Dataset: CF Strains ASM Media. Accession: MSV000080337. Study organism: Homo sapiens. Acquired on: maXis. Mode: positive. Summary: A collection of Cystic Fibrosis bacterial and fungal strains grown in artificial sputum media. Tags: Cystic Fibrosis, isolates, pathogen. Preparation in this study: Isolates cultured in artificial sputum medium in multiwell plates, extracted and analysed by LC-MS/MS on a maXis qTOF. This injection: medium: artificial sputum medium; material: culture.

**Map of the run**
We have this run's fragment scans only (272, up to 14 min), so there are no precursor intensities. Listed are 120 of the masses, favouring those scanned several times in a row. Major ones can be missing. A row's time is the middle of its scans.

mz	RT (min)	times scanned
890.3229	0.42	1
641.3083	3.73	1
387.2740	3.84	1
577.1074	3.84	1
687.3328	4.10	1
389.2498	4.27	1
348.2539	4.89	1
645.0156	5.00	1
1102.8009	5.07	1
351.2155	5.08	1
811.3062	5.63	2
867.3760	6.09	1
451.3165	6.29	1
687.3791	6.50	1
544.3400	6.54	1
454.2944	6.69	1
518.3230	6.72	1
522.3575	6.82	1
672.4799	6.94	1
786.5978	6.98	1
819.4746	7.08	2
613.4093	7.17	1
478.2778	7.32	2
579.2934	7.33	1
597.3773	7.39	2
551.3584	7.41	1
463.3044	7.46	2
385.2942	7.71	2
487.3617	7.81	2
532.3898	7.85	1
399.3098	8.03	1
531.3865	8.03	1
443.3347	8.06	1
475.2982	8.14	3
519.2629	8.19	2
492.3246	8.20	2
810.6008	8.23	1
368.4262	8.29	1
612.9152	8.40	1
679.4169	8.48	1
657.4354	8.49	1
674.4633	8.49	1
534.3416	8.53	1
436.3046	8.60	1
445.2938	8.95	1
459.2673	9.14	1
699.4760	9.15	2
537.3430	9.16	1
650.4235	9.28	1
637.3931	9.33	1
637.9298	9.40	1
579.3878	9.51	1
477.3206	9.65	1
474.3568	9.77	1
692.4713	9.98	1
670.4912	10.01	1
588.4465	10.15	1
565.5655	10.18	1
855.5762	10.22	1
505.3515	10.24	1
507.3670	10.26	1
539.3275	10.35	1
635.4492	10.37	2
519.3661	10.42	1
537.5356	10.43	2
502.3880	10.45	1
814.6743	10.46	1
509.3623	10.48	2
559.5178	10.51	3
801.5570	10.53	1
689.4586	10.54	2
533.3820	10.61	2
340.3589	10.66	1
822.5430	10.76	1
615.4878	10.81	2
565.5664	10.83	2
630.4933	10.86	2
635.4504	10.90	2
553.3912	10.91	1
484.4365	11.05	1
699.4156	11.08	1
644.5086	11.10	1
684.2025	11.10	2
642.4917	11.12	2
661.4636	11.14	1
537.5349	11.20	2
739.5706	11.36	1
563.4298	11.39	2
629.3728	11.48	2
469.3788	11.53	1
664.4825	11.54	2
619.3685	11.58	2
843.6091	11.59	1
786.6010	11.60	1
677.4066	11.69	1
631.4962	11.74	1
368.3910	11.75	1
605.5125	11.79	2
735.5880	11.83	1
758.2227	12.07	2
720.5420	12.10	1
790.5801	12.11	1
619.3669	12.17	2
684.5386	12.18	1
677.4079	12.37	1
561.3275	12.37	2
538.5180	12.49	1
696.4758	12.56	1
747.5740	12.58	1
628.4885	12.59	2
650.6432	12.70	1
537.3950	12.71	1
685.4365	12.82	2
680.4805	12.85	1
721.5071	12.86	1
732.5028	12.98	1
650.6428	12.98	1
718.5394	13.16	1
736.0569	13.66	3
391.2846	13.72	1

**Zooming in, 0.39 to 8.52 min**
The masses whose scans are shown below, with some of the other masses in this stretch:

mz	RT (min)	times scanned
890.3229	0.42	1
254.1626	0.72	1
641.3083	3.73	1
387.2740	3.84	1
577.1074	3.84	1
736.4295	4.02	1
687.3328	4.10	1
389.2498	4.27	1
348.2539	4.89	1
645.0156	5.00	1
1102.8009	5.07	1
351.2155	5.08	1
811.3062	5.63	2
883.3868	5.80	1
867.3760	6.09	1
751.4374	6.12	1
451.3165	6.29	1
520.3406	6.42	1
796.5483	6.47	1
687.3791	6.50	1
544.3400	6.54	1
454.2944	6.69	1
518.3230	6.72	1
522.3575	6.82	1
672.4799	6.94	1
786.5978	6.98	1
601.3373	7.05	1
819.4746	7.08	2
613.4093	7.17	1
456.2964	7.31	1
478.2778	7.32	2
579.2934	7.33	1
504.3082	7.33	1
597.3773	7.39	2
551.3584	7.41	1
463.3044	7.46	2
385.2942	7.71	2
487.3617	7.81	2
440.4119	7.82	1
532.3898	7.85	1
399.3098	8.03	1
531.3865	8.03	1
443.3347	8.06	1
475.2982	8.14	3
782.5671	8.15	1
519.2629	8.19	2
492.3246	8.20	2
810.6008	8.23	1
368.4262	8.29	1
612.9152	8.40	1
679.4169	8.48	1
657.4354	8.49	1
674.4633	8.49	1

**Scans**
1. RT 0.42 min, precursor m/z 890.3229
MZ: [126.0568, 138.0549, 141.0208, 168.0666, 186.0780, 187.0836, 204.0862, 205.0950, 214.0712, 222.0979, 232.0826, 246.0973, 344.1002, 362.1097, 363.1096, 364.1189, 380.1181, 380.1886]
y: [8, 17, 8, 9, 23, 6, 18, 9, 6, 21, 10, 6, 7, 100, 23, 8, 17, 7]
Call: Ion formula probably C34H56N3O24+. (p = 0.58).
Fragment ions: 138.0549 C7H8NO2+ | 168.0666 C8H10NO3+ | 204.0862 C8H14NO5+ | 214.0712 C9H12NO5+ | 222.0979 C8H16NO6+ | 232.0826 C9H14NO6+ | 246.0973 C10H16NO6+ | 362.1097 C14H20NO10+ | 363.1096 C18H19O8+

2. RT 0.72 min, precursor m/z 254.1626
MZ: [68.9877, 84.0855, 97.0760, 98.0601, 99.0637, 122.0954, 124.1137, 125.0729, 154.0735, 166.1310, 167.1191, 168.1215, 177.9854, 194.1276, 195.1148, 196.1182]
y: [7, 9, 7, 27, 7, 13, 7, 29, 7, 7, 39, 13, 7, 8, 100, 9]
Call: Low-mass fragments fit 167.1191 C9H15N2O+, 97.0760 C5H9N2+. No confident formula. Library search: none.

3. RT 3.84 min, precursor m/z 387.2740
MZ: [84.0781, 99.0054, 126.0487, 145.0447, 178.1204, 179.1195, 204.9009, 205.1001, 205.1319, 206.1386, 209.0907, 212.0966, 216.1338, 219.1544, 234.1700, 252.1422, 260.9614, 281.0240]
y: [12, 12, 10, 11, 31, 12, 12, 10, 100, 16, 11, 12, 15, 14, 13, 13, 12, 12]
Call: Ion formula probably C20H36N4NaO2+. A better scan would help confirm this. (p = 0.76).
Fragment ions: 178.1204 C9H17NNaO+

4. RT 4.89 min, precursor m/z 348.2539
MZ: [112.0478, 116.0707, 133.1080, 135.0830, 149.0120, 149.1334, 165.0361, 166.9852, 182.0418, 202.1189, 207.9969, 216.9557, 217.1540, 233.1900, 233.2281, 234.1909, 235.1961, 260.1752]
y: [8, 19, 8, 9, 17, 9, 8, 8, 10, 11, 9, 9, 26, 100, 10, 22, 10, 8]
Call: Ion formula C21H34NO3+; adduct and structure open. (p = 0.92).
Fragment ions: 116.0707 C5H10NO2+ | 149.1334 C11H17+ | 233.1900 C16H25O+ | 233.2281 C17H29+

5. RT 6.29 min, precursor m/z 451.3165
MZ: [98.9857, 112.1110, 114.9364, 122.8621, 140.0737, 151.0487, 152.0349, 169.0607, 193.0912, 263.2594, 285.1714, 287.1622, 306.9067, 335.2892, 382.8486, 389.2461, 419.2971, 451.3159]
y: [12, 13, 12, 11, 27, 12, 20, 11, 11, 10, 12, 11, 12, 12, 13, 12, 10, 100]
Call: Low-mass fragments fit 112.1110 C7H14N+. No confident formula. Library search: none.

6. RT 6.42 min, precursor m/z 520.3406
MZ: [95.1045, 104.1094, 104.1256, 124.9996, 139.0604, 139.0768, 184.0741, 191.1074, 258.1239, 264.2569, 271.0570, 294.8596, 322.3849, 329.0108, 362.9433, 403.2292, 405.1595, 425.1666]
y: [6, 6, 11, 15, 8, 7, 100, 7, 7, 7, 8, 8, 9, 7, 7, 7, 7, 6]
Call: A weak lead: LPC 18:2, C26H50NO7P, [M+H]+. (p = 0.58).
Fragment ions: 124.9996 C2H6O4P+ | 184.0741 C5H15NO4P+ | 191.1074 C12H15O2+ | 258.1239 C12H21NO3P+

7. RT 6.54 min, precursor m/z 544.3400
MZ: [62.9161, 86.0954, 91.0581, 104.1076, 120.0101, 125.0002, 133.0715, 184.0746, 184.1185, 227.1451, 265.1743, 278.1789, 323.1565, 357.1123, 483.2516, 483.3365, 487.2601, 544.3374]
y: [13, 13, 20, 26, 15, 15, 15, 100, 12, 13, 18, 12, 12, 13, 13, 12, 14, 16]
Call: Lipid: LPC 20:4 (C28H50NO7P, [M+H]+). Double-bond position and branching are not determined.
Fragment ions: 86.0954 C5H12N+ | 104.1076 C5H14NO+ | 125.0002 C2H6O4P+ | 544.3374 precursor

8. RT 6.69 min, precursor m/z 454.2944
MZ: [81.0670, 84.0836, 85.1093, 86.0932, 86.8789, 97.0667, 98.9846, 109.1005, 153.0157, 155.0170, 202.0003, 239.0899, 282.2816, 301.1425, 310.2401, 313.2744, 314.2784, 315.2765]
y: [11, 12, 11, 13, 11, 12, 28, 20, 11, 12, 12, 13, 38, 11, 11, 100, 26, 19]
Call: [M+H]+ of LPE 16:0, C21H44NO7P (rule-based lipid annotation).
Fragment ions: 98.9846 H4O4P+ | 109.1005 C8H13+ | 282.2816 C18H36NO+ | 301.1425 C11H26O7P+ | 310.2401 C18H32NO3+ | 313.2744 C19H37O3+

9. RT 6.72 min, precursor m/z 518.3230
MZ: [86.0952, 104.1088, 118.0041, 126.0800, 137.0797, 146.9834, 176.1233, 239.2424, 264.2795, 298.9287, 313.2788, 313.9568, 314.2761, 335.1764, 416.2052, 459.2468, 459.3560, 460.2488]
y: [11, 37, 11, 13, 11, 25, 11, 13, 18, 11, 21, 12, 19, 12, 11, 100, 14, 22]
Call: Probably LPC 16:0, C24H50NO7P, as [M+Na]+. (p = 0.79).
Fragment ions: 86.0952 C5H12N+ | 137.0797 C5H13O4+ | 146.9834 C4H4O4P+ | 459.2468 C21H41NaO7P+

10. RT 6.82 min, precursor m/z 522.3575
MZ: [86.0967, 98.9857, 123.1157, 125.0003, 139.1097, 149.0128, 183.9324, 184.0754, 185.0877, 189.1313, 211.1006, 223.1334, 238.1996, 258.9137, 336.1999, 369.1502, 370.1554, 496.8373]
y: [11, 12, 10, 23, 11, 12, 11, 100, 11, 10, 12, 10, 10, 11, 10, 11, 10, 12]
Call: Ion formula probably C26H53NO7P+. (p = 0.60). Likely class: Glycerophospholipids.
Fragment ions: 86.0967 C5H12N+ | 123.1157 C9H15+ | 125.0003 C2H6O4P+ | 184.0754 C12H10NO+ | 223.1334 C13H19O3+

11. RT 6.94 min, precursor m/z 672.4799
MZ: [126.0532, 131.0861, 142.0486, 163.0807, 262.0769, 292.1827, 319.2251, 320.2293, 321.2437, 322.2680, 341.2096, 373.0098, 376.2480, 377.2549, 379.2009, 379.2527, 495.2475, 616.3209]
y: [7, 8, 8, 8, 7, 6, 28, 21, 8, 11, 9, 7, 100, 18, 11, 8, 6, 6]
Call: Ion formula probably C40H66NO7+. A better scan would help confirm this. (p = 0.75).
Fragment ions: 131.0861 C10H11+ | 142.0486 C6H8NO3+ | 319.2251 C20H31O3+ | 321.2437 C20H33O3+ | 341.2096 C22H29O3+ | 376.2480 C22H34NO4+ | 377.2549 C19H37O7+

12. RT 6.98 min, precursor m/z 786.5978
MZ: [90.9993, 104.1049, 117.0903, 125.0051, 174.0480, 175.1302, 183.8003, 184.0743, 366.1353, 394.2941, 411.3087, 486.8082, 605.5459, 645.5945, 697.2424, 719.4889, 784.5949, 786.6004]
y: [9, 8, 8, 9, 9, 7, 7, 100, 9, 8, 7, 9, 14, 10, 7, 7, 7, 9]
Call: [M+H]+ of PC 36:2, C44H84NO8P (rule-based lipid annotation). Only the total of carbons and double bonds is known.
Fragment ions: 117.0903 C6H13O2+ | 394.2941 C23H40NO4+ | 411.3087 C24H43O5+ | 645.5945 C39H82O4P+

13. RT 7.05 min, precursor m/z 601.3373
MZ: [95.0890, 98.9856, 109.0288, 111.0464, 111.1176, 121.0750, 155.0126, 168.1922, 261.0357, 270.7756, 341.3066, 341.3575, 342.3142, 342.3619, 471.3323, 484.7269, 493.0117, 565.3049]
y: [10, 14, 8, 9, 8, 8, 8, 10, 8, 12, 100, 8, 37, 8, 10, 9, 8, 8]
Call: A weak lead: LPI 18:0, C27H53O12P, [M+H]+. (p = 0.58).
Fragment ions: 109.0288 C6H5O2+ | 111.1176 C8H15+ | 341.3066 C21H41O3+ | 471.3323 C26H47O7+

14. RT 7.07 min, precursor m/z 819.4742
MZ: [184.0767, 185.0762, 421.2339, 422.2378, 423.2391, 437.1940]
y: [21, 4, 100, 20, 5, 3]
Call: Ion formula C36H78NaO14P2+; adduct and structure open. (p = 0.97)

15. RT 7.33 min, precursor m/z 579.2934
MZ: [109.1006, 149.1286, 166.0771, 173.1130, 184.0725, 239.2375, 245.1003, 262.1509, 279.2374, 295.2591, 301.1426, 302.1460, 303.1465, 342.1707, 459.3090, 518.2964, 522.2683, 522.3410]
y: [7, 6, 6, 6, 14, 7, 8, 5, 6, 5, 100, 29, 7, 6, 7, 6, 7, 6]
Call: Ion formula probably C32H44NaO8+. (p = 0.57).
Fragment ions: 109.1006 C8H13+ | 239.2375 C16H31O+ | 295.2591 C17H36NaO2+

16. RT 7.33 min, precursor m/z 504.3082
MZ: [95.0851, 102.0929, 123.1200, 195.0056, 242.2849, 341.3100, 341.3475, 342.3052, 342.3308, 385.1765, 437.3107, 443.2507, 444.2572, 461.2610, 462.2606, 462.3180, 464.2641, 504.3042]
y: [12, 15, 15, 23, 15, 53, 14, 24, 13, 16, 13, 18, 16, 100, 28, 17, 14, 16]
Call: Probably LPE 18:0, C23H48NO7P, as [M+Na]+. (p = 0.73).
Fragment ions: 95.0851 C7H11+ | 242.2849 C16H36N+ | 443.2507 C21H41NaO6P+ | 461.2610 C21H43NaO7P+ | 462.2606 C20H42NNaO7P+ | 504.3042 precursor

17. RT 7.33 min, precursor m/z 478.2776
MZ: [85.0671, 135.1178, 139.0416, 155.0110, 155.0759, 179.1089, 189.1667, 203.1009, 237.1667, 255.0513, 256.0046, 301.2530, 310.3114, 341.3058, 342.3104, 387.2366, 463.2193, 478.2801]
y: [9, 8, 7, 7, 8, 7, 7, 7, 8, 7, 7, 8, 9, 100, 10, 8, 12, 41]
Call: Low-mass fragments fit 135.1178 C10H15+. Candidate ion formulas, none certain: C22H44N3O4S2+ 0.08. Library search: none.

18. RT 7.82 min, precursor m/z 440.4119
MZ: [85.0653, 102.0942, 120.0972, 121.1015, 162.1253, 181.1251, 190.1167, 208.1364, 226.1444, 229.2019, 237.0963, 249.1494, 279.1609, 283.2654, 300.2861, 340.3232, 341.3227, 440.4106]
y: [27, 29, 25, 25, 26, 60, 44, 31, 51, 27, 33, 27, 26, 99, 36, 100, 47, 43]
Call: Ion formula probably C27H54NO3+. A better scan would help confirm this.

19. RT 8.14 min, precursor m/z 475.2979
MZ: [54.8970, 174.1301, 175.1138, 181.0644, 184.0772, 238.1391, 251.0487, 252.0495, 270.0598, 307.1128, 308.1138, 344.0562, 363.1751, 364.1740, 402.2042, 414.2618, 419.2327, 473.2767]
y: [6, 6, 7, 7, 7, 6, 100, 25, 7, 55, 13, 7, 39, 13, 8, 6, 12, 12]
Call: C28H44O4P+; most likely C28H43O4P as [M+H]+. No structure assigned.

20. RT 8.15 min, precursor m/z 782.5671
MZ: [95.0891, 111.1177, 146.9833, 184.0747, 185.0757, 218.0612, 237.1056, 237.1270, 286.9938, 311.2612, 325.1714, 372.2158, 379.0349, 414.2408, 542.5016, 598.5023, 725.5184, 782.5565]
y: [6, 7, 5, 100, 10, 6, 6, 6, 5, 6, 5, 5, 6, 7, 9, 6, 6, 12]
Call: Ion formula probably C44H81NO8P+. (p = 0.69). Likely class: Glycerophospholipids.
Fragment ions: 111.1177 C8H15+ | 146.9833 C4H4O4P+ | 218.0612 C15H8NO+ | 286.9938 C10H8O8P+

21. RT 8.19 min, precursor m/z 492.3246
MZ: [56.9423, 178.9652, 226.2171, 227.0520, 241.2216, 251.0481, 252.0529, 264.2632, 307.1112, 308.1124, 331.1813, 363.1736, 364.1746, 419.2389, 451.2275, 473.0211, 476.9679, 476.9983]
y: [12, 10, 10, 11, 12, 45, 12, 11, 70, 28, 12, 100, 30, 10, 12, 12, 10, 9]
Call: Appears at about the same time as scan 19, and the two masses fit one molecule, C28H43O4P, as [M+H]+ there and [M+NH4]+ here. The ion is then C28H47NO4P+.

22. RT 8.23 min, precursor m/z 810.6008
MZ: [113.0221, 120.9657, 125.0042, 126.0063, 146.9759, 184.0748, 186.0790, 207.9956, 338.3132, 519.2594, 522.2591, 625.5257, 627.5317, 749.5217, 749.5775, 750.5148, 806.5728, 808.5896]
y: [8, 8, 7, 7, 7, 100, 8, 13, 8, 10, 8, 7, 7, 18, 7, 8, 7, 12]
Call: Fragments are those of a phosphatidylcholine. Mass fits PC 38:4, C46H84NO8P, as [M+H]+.
Fragment ions: 113.0221 C5H5O3+

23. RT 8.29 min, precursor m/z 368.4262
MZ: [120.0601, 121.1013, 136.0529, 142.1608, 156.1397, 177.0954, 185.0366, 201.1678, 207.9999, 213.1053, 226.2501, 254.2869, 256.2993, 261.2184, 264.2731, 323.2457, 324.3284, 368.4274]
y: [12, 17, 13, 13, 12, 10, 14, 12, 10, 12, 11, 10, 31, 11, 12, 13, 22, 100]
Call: C25H54N+; most likely C25H54N as [M]+. No structure assigned. Some main peaks are unassigned, so the spectrum may be mixed.

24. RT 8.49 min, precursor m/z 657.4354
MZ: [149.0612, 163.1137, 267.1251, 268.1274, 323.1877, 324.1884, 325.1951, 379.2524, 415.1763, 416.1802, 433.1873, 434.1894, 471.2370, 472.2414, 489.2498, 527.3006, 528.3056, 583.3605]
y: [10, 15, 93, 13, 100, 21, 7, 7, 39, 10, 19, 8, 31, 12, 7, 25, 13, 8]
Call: [M+H]+ of C39H60O8; best candidate, uncertain: CC(C)(C)c1cc(CCC(=O)OCC(CO)(CO)COC(=O)CCc2cc(C(C)(C)C)c(O)c(C(C)(C)C)c2)cc(C(C)(C)C)c1O. (p = 0.63). Likely class: Benzene and substituted derivatives.
Ranked candidates for C39H60O8 [M+H]+: CC(C)(C)c1cc(CCC(=O)OCC(CO)(CO)COC(=O)CCc2cc(C(C)(C)C)c(O)c(C(C)(C)C)c2)cc(C(C)(C)C)c1O (63%) | CC(C)(C)c1cc(CCC(=O)OCC(C)(COC(=O)CCc2cc(C(C)(C)C)c(O)c(C(C)(C)C)c2)C(O)O)cc(C(C)(C)C)c1O (7%) | something else (30%)
Fragment ions: 267.1251 C14H19O5+ | 323.1877 C18H27O5+ | 415.1763 C23H27O7+ | 433.1873 C23H29O8+ | 471.2370 C27H35O7+ | 489.2498 C27H37O8+ | 527.3006 C31H43O7+ | 583.3605 C35H51O7+

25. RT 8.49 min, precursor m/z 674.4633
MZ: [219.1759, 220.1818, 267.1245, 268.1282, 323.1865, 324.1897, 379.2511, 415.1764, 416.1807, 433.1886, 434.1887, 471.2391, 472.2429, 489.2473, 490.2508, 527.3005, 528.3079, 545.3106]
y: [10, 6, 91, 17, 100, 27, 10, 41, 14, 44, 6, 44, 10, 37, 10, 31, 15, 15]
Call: Appears at about the same time as scan 24, and together they fit one molecule, C39H60O8, as [M+H]+ there and [M+NH4]+ here. Likely CC(C)(C)c1cc(CCC(=O)OCC(CO)(CO)COC(=O)CCc2cc(C(C)(C)C)c(O)c(C(C)(C)C)c2)cc(C(C)(C)C)c1O (C39H60O8, [M+NH4]+). (p = 0.77).
Ranked candidates for C39H60O8 [M+NH4]+: CC(C)(C)c1cc(CCC(=O)OCC(CO)(CO)COC(=O)CCc2cc(C(C)(C)C)c(O)c(C(C)(C)C)c2)cc(C(C)(C)C)c1O (77%) | something else (23%)
Fragment ions: 219.1759 C15H23O+ (piece *Cc1cc(C(C)(C)C)c(O)c(C(C)(C)C)c1) | 267.1245 C14H19O5+ | 323.1865 C18H27O5+ | 433.1886 C23H29O8+ | 489.2473 C27H37O8+ | 545.3106 C31H45O8+

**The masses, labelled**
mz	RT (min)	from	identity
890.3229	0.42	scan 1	tentatively C34H56N3O24+
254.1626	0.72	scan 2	unlabelled
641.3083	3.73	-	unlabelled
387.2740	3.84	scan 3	tentatively C20H36N4NaO2+
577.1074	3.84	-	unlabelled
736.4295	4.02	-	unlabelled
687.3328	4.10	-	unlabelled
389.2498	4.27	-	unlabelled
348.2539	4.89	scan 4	C21H34NO3+
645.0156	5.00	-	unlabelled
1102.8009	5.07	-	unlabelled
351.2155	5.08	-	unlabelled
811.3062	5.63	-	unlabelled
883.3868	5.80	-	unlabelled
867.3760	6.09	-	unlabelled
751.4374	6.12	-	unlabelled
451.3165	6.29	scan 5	unlabelled
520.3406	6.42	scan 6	tentatively LPC 18:2, C26H50NO7P [M+H]+
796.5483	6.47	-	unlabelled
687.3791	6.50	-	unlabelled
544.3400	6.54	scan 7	LPC 20:4, C28H50NO7P [M+H]+
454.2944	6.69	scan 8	LPE 16:0, C21H44NO7P [M+H]+
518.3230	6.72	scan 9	likely LPC 16:0, C24H50NO7P [M+Na]+
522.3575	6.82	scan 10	tentatively C26H53NO7P+
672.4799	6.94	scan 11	tentatively C40H66NO7+
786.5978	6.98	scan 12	PC 36:2, C44H84NO8P [M+H]+
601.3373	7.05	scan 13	tentatively LPI 18:0, C27H53O12P [M+H]+
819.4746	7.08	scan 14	C36H78NaO14P2+
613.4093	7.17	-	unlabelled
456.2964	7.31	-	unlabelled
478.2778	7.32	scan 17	unlabelled
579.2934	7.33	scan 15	tentatively C32H44NaO8+
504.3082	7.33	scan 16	likely LPE 18:0, C23H48NO7P [M+Na]+
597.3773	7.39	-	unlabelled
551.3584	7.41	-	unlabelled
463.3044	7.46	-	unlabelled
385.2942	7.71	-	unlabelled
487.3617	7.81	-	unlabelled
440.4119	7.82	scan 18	tentatively C27H54NO3+
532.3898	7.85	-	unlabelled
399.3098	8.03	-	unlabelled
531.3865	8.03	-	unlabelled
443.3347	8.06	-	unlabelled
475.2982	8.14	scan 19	probably C28H43O4P [M+H]+
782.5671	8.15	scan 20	tentatively C44H81NO8P+
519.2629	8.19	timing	probably [M+2Na-H]+ of the molecule that gives 475.2982 (C28H43O4P)
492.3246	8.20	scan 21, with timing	probably [M+NH4]+ of the molecule that gives 475.2982 (C28H43O4P)
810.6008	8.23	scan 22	PC 38:4, C46H84NO8P [M+H]+
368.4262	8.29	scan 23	probably C25H54N [M]+ (the spectrum may be mixed)
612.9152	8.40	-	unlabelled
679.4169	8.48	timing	probably [M+Na]+ of the molecule that gives 674.4633 (C39H60O8), usually a lab contaminant
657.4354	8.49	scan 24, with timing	probably [M+H]+ of the molecule that gives 674.4633 (C39H60O8), usually a lab contaminant
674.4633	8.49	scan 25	likely CC(C)(C)c1cc(CCC(=O)OCC(CO)(CO)COC(=O)CCc2cc(C(C)(C)C)c(O)c(C(C)(C)C)c2)cc(C(C)(C)C)c1O, C39H60O8 [M+NH4]+, usually a lab contaminant

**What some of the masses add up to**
- At 8.14 min, 3 masses probably come from one molecule, C28H43O4P: 475.2982 [M+H]+, 492.3246 [M+NH4]+ and 519.2629 [M+2Na-H]+.
- At 8.49 min, 3 masses probably come from one molecule, likely CC(C)(C)c1cc(CCC(=O)OCC(CO)(CO)COC(=O)CCc2cc(C(C)(C)C)c(O)c(C(C)(C)C)c2)cc(C(C)(C)C)c1O (C39H60O8), usually a lab contaminant: 674.4633 [M+NH4]+, 657.4354 [M+H]+ and 679.4169 [M+Na]+.